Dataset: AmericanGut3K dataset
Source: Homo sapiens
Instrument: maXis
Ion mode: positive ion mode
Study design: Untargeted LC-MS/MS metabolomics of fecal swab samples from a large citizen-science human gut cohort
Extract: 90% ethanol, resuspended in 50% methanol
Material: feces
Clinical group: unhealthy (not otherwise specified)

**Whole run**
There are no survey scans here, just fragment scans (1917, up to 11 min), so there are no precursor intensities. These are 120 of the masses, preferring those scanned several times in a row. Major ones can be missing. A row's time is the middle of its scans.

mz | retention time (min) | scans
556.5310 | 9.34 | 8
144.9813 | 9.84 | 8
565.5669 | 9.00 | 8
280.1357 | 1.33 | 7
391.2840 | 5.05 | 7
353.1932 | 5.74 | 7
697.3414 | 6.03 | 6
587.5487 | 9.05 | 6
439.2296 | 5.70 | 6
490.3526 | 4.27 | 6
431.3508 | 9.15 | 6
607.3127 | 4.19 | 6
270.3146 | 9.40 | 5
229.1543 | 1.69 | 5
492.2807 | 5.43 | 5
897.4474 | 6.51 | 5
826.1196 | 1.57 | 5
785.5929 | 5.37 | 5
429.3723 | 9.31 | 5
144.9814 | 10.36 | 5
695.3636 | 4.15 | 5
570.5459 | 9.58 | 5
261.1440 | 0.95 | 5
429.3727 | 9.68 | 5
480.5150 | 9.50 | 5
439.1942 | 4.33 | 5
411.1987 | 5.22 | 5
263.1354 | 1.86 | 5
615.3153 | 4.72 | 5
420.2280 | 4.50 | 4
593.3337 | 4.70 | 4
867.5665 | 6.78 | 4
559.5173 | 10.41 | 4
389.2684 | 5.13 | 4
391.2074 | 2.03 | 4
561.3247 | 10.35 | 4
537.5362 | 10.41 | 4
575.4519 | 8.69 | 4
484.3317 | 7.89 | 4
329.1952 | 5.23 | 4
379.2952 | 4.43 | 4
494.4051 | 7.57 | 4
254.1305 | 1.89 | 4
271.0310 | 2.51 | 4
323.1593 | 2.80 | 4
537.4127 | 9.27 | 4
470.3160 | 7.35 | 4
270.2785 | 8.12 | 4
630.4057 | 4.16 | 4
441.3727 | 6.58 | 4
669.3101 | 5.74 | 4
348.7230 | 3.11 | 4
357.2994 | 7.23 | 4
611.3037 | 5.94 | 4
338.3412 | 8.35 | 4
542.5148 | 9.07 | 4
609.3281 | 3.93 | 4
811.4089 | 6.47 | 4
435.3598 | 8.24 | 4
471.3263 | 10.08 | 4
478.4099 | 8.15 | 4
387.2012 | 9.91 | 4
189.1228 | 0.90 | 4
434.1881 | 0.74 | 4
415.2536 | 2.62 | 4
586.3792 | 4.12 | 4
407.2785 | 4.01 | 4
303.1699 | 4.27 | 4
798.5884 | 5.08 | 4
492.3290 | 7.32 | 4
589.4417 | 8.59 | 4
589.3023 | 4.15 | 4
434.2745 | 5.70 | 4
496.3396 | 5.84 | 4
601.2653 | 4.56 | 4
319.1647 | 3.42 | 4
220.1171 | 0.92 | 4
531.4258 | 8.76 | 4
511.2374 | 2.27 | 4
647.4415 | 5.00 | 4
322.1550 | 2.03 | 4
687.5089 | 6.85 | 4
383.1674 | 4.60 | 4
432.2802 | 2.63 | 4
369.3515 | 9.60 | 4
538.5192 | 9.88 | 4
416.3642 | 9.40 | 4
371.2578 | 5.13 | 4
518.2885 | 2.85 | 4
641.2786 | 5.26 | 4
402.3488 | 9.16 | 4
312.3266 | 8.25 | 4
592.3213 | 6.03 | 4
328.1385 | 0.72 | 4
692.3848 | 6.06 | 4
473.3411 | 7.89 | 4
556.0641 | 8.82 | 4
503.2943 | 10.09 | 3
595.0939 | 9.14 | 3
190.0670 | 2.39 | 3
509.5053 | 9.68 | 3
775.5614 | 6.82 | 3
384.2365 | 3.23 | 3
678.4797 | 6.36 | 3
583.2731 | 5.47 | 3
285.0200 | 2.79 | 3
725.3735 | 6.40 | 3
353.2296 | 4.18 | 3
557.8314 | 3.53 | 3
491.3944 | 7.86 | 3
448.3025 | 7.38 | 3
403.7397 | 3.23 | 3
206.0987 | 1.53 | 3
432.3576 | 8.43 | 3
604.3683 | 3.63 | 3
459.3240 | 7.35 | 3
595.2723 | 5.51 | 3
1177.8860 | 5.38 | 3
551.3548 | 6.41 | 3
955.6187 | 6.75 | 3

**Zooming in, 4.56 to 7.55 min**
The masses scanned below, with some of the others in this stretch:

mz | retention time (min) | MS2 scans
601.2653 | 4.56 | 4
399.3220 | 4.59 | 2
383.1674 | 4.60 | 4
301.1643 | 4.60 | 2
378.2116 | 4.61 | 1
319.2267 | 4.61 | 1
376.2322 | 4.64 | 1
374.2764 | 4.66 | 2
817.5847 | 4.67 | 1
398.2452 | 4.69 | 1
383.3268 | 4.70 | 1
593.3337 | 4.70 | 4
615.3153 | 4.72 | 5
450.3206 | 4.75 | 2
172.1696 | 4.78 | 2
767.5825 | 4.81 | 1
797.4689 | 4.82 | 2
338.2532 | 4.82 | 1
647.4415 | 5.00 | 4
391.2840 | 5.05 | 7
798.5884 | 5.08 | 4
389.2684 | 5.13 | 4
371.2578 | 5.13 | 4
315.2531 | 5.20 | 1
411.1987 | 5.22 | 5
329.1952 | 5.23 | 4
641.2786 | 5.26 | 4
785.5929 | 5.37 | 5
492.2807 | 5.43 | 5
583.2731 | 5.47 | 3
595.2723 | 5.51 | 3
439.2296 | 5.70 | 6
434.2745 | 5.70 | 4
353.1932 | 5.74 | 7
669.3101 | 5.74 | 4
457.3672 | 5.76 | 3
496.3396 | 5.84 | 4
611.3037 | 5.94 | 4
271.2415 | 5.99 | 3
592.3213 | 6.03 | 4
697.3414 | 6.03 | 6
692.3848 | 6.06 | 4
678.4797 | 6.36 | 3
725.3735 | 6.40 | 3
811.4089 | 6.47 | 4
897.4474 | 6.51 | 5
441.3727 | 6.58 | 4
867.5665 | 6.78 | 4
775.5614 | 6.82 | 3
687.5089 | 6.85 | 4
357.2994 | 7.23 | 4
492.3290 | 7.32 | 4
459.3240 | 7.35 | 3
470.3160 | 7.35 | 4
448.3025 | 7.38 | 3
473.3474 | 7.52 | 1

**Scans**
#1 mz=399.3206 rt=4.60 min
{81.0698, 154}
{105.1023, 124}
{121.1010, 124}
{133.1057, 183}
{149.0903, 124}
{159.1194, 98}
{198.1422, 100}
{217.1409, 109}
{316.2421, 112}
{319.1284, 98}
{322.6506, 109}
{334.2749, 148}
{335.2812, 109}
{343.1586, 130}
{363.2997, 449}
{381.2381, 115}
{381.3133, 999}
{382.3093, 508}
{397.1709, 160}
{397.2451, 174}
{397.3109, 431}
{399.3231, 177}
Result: Mass differences fit 2 H2O to 363.2997. By mass alone: 121.1010 C9H13+, 105.1023 C4H13N2O+, 81.0698 C6H9+.

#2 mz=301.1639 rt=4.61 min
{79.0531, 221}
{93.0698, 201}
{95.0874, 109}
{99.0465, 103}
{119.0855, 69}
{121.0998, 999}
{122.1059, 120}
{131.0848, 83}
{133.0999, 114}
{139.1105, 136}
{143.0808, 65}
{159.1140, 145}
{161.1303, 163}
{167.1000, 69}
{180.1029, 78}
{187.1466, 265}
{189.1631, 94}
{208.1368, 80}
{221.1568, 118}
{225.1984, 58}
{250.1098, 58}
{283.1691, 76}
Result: Ion formula probably C15H25O6+.

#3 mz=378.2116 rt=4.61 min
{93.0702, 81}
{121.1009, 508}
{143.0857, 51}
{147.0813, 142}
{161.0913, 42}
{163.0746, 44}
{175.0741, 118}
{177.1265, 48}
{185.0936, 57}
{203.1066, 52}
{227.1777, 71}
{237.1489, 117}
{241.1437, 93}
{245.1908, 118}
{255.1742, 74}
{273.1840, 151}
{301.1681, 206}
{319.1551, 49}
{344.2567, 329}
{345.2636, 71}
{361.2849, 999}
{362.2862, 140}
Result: Ion formula probably C17H32NO8+. A better scan would help confirm this. Some main peaks are unassigned, so the spectrum may be mixed.

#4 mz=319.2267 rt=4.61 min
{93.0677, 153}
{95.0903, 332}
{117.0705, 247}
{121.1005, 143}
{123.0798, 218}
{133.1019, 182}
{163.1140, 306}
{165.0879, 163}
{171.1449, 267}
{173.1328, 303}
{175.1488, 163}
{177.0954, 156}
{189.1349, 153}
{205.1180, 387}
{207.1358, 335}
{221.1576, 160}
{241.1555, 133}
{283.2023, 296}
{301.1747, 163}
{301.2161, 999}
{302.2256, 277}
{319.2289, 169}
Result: The ion is C20H31O3+. Some main peaks are unassigned, so the spectrum may be mixed.

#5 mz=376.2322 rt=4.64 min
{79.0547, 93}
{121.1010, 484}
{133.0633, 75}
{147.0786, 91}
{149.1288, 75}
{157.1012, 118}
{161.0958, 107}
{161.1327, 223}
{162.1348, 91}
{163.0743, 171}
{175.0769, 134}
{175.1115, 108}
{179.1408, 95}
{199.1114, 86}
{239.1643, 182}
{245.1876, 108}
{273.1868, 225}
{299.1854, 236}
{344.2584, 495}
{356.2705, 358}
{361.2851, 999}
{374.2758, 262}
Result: The ion is C18H34NO7+. A better scan would help confirm this. Some main peaks are unassigned, so the spectrum may be mixed.

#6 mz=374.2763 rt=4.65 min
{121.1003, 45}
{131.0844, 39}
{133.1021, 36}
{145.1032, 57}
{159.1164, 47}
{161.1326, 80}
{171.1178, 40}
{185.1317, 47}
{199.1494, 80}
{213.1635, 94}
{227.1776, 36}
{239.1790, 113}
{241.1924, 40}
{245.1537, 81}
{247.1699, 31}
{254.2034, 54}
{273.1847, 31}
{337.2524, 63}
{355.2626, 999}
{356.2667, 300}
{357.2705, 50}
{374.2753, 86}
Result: Ion formula probably C24H37O3+. The selected precursor is its M+1 isotope peak.

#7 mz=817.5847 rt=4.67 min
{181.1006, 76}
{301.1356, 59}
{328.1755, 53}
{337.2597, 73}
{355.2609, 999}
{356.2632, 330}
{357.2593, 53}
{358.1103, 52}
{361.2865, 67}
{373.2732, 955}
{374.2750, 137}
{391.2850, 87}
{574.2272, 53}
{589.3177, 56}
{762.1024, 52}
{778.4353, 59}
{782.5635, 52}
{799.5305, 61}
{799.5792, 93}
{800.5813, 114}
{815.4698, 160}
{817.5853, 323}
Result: Ion formula probably C48H81O10+.
Peak formulas, by exact mass: 181.1006 = C14H13+; 355.2609 = C24H35O2+; 361.2865 = C27H37+; 373.2732 = C24H37O3+; 391.2850 = C24H39O4+; 800.5813 = C48H80O9+•; 817.5853 = C48H81O10+ (precursor)

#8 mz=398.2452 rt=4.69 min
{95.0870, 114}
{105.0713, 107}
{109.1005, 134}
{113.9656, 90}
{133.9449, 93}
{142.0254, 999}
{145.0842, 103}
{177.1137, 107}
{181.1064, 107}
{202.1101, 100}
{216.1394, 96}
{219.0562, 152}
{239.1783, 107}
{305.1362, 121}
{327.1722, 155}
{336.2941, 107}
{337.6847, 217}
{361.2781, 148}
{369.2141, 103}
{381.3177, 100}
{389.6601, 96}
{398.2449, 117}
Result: By mass alone: 109.1005 C8H13+.

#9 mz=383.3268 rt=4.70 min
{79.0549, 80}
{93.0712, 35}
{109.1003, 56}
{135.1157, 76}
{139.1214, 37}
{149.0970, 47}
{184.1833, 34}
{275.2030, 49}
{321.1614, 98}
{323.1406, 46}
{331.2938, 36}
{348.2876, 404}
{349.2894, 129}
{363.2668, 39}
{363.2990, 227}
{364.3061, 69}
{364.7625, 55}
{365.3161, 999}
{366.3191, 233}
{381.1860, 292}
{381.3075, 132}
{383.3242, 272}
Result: Likely formula C22H42N2O3 ([M+H]+, ion C22H43N2O3+).
Peak formulas, by exact mass: 79.0549 = C6H7+; 109.1003 = C8H13+; 135.1157 = C10H15+; 348.2876 = C22H38NO2+ (loss of H2O + NH3); 365.3161 = C22H41N2O2+ (loss of H2O); 383.3242 = C22H43N2O3+ (precursor)

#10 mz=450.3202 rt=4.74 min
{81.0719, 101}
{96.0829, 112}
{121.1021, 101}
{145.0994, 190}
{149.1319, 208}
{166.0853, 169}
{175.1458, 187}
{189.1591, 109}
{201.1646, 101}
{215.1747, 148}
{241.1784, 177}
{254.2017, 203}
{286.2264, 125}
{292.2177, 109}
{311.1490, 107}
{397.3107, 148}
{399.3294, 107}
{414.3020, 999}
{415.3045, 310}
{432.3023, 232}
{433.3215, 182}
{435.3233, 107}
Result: The ion is C26H44NO5+.

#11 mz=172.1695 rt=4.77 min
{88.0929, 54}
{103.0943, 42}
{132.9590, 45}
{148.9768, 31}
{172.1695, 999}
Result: The ion is C10H22NO+.

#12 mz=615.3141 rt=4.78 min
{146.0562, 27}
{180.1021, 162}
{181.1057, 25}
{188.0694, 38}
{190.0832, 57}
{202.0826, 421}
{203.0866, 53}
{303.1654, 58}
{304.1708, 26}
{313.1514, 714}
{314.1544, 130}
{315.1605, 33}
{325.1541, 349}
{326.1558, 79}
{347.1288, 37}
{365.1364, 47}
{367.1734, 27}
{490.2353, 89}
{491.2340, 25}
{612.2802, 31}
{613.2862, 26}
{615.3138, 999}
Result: Tentatively Urobilinogen, CCC1=C(C)C(Cc2[nH]c(Cc3[nH]c(CC4NC(=O)C(C)=C4CC)c(C)c3CCC(=O)O)c(CCC(=O)O)c2C)NC1=O (C33H44N4O6, [M+Na]+).
Candidates for C33H44N4O6 [M+Na]+, with the chance of each: Urobilinogen, CCC1=C(C)C(Cc2[nH]c(Cc3[nH]c(CC4NC(=O)C(C)=C4CC)c(C)c3CCC(=O)O)c(CCC(=O)O)c2C)NC1=O 54%; CCC1=C(C)C(Cc2[nH]c(Cc3[nH]c(CC4NC(=O)C(CC)=C4C)c(C)c3CCC(=O)O)c(CCC(=O)O)c2C)NC1=O 16%; none of these 30%
Peak formulas, by exact mass: 180.1021 = C10H14NO2+; 188.0694 = C11H10NO2+; 190.0832 = C9H13NNaO2+; 303.1654 = C12H23N4O5+; 615.3138 = C33H44N4NaO6+ (precursor)

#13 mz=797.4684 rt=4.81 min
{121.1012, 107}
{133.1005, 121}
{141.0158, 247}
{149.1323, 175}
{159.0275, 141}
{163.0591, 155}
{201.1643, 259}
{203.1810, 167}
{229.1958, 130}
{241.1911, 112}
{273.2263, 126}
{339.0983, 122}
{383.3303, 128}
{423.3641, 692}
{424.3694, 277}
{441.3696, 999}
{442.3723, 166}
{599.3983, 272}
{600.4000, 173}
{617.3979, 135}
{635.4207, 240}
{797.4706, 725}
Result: The ion is C42H69O14+. A better scan would help confirm this.
Candidates for C42H68O14 [M+H]+, with the chance of each: Soyasaponin III, CC1(C)CC(O)C2(C)CCC3(C)C(=CCC4C5(C)CCC(OC6OC(C(=O)O)C(O)C(O)C6OC6OC(CO)C(O)C(O)C6O)C(C)(CO)C5CCC43C)C2C1 20%; CC1(C)CC2C3=CCC4C5(C)CCC(OC6OC(C(=O)O)C(O)C(O)C6OC6OC(CO)C(O)C(O)C6O)C(C)(CO)C5CCC4(C)C3(C)CCC2(C)CC1O 8%; CC1(C)CCC2(CO)C(O)CC3(C)C(=CCC4C5(C)CCC(OC6OC(C(=O)O)C(O)C(OC7OC(CO)C(O)C(O)C7O)C6O)C(C)(C)C5CCC43C)C2C1 3%; none of these 69%
Peak formulas, by exact mass: 121.1012 = C9H13+; 133.1005 = C10H13+; 149.1323 = C11H17+; 159.0275 = C6H7O5+; 163.0591 = C6H11O5+; 201.1643 = C15H21+; 383.3303 = C27H43O+; 441.3696 = C30H49O2+; 599.3983 = C29H59O12+; 600.4000 = C36H56O7+•; 797.4706 = C42H69O14+ (precursor)

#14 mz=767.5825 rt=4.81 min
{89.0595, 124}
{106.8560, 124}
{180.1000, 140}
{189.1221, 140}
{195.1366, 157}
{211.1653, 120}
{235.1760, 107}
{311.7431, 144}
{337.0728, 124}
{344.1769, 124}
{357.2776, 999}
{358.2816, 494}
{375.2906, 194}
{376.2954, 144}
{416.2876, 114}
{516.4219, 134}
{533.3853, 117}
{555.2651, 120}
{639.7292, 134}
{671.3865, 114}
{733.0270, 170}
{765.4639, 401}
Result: [M+H]+ of C48H78O7; a weak lead is CC(CCC(=O)O)C1CCC2C3C(O)CC4CC(OC(=O)CCC(C)C5CCC6C7CCC8CC(O)CCC8(C)C7CC(O)C56C)CCC4(C)C3CCC12C or something close to it.

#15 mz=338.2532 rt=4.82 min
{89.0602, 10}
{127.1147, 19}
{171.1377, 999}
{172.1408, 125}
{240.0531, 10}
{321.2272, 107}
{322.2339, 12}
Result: Likely 2-[2-[2-(2-hydroxyethoxy)ethoxy]ethoxy]ethyl octanoate, CCCCCCCC(=O)OCCOCCOCCOCCO (C16H32O6, [M+NH4]+).
Candidates for C16H32O6 [M+NH4]+, with the chance of each: 2-[2-[2-(2-hydroxyethoxy)ethoxy]ethoxy]ethyl octanoate, CCCCCCCC(=O)OCCOCCOCCOCCO 70%; CCCCC(CC)C(=O)OCCOCCOCCOCCO 4%; none of these 26%
Peak formulas, by exact mass: 171.1377 = C10H19O2+ (*CCOC(=O)CCCCCCC); 321.2272 = C16H33O6+ (loss of NH3)

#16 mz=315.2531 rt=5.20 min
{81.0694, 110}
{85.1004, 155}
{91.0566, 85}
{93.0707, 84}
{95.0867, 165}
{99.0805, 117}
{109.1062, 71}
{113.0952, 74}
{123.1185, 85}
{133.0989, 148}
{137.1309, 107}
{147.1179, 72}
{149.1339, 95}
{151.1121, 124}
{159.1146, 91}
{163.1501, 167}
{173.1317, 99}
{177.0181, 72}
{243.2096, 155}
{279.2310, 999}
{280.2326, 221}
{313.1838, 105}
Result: The ion is C18H35O4+.
Peak formulas, by exact mass: 81.0694 = C6H9+; 85.1004 = C6H13+; 99.0805 = C6H11O+; 113.0952 = C7H13O+; 151.1121 = C10H15O+; 173.1317 = C13H17+; 243.2096 = C18H27+; 279.2310 = C18H31O2+ (loss of 2 H2O)

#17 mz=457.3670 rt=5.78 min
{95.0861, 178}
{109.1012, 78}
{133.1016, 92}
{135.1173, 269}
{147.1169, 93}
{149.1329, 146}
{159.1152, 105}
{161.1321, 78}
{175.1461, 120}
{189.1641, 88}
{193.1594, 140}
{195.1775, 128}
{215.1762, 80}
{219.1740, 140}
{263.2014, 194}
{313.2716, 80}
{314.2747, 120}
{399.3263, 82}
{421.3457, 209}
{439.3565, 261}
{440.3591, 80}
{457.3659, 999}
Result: The ion is C30H49O3+.
Peak formulas, by exact mass: 95.0861 = C7H11+; 109.1012 = C8H13+; 133.1016 = C10H13+; 135.1173 = C10H15+; 147.1169 = C11H15+; 149.1329 = C11H17+; 161.1321 = C12H17+; 189.1641 = C14H21+; 219.1740 = C15H23O+; 313.2716 = C19H37O3+; 399.3263 = C27H43O2+ (loss of C3H6O); 421.3457 = C30H45O+ (loss of 2 H2O); 439.3565 = C30H47O2+ (loss of H2O); 457.3659 = C30H49O3+ (precursor)

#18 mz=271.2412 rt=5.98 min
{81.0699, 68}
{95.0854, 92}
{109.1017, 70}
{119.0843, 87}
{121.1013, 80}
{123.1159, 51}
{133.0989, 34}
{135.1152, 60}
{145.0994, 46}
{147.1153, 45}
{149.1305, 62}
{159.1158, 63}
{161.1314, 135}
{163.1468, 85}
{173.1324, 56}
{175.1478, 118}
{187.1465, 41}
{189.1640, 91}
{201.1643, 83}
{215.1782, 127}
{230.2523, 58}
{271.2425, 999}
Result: The ion is C20H31+.
Peak formulas, by exact mass: 81.0699 = C6H9+; 95.0854 = C7H11+; 109.1017 = C8H13+; 119.0843 = C9H11+; 121.1013 = C9H13+; 123.1159 = C9H15+; 159.1158 = C12H15+; 161.1314 = C12H17+; 163.1468 = C12H19+; 173.1324 = C13H17+ (loss of C7H14); 175.1478 = C13H19+ (loss of C7H12); 189.1640 = C14H21+ (loss of C6H10); 215.1782 = C16H23+ (loss of C4H8); 271.2425 = C20H31+ (precursor)

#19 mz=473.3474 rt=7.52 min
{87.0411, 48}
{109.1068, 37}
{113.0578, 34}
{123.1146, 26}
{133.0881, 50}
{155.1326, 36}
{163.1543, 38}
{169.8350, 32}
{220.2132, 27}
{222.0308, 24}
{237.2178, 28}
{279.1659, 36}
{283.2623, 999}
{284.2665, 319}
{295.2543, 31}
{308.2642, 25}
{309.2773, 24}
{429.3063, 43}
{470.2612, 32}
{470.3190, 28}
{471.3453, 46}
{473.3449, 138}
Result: The ion is C26H49O7+. This ion alone may not settle the call.
Peak formulas, by exact mass: 283.2623 = C18H35O2+; 473.3449 = C26H49O7+ (precursor)

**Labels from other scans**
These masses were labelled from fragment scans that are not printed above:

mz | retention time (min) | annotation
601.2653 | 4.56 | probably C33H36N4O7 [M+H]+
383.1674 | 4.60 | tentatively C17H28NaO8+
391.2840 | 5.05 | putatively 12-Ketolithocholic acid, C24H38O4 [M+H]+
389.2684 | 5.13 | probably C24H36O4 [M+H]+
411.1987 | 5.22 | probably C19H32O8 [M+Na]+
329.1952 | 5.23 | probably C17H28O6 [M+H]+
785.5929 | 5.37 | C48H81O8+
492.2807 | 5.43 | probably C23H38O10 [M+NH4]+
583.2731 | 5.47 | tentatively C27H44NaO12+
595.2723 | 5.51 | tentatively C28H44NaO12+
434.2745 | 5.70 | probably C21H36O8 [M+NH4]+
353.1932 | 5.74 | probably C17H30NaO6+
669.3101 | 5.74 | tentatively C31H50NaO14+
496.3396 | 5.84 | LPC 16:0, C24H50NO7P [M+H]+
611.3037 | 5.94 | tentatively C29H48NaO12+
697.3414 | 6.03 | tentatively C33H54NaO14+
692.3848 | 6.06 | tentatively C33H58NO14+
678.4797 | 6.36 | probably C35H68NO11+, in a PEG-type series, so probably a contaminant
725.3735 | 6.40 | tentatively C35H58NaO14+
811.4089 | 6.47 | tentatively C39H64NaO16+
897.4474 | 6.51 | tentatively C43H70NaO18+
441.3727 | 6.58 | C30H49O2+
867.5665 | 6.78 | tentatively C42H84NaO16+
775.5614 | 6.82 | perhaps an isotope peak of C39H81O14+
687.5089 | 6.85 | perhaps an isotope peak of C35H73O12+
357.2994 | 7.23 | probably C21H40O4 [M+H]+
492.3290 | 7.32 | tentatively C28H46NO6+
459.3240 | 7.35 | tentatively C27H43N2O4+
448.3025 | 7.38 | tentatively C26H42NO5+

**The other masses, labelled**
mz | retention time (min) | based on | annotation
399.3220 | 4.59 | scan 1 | unlabelled
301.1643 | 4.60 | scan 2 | tentatively C15H25O6+
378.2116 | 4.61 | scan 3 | tentatively C17H32NO8+ (the spectrum may be mixed)
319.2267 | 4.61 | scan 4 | probably C20H31O3+ (the spectrum may be mixed)
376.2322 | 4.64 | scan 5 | probably C18H34NO7+ (the spectrum may be mixed)
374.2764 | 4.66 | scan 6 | perhaps an isotope peak of C24H37O3+
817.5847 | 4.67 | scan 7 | tentatively C48H81O10+
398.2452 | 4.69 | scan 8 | unlabelled
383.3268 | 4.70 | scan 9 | probably C22H42N2O3 [M+H]+
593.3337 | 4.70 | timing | probably [M+H]+ of the molecule that gives 615.3153 (tentatively Urobilinogen)
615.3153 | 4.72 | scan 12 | tentatively Urobilinogen, C33H44N4O6 [M+Na]+
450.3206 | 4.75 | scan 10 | probably C26H44NO5+
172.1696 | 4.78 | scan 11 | probably C10H22NO+
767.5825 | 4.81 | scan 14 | tentatively CC(CCC(=O)O)C1CCC2C3C(O)CC4CC(OC(=O)CCC(C)C5CCC6C7CCC8CC(O)CCC8(C)C7CC(O)C56C)CCC4(C)C3CCC12C or an isomer, C48H78O7 [M+H]+
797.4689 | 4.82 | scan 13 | probably C42H69O14+
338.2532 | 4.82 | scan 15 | likely 2-[2-[2-(2-hydroxyethoxy)ethoxy]ethoxy]ethyl octanoate, C16H32O6 [M+NH4]+, usually a lab contaminant
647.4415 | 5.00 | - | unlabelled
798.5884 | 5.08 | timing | probably [2M+NH4]+ of the molecule that gives 391.2840 (putatively 12-Ketolithocholic acid)
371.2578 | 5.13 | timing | probably [M+H-H2O]+ of the molecule that gives 389.2684 (C24H36O4)
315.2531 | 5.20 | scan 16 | C18H35O4+
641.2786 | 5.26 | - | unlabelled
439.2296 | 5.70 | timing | probably [M+Na]+ of the molecule that gives 434.2745 (C21H36O8)
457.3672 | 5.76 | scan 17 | C30H49O3+
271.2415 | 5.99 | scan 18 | C20H31+
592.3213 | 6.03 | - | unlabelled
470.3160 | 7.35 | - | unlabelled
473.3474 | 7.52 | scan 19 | probably C26H49O7+

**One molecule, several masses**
- At 4.72 min, 2 masses probably come from one molecule, tentatively Urobilinogen (C33H44N4O6): 615.3153 [M+Na]+ and 593.3337 [M+H]+.
- At 5.05 min, 2 masses probably come from one molecule, putatively 12-Ketolithocholic acid (C24H38O4): 391.2840 [M+H]+ and 798.5884 [2M+NH4]+.
- At 5.13 min, 2 masses probably come from one molecule, C24H36O4: 389.2684 [M+H]+ and 371.2578 [M+H-H2O]+.
- At 5.70 min, 2 masses probably come from one molecule, C21H36O8: 434.2745 [M+NH4]+ and 439.2296 [M+Na]+.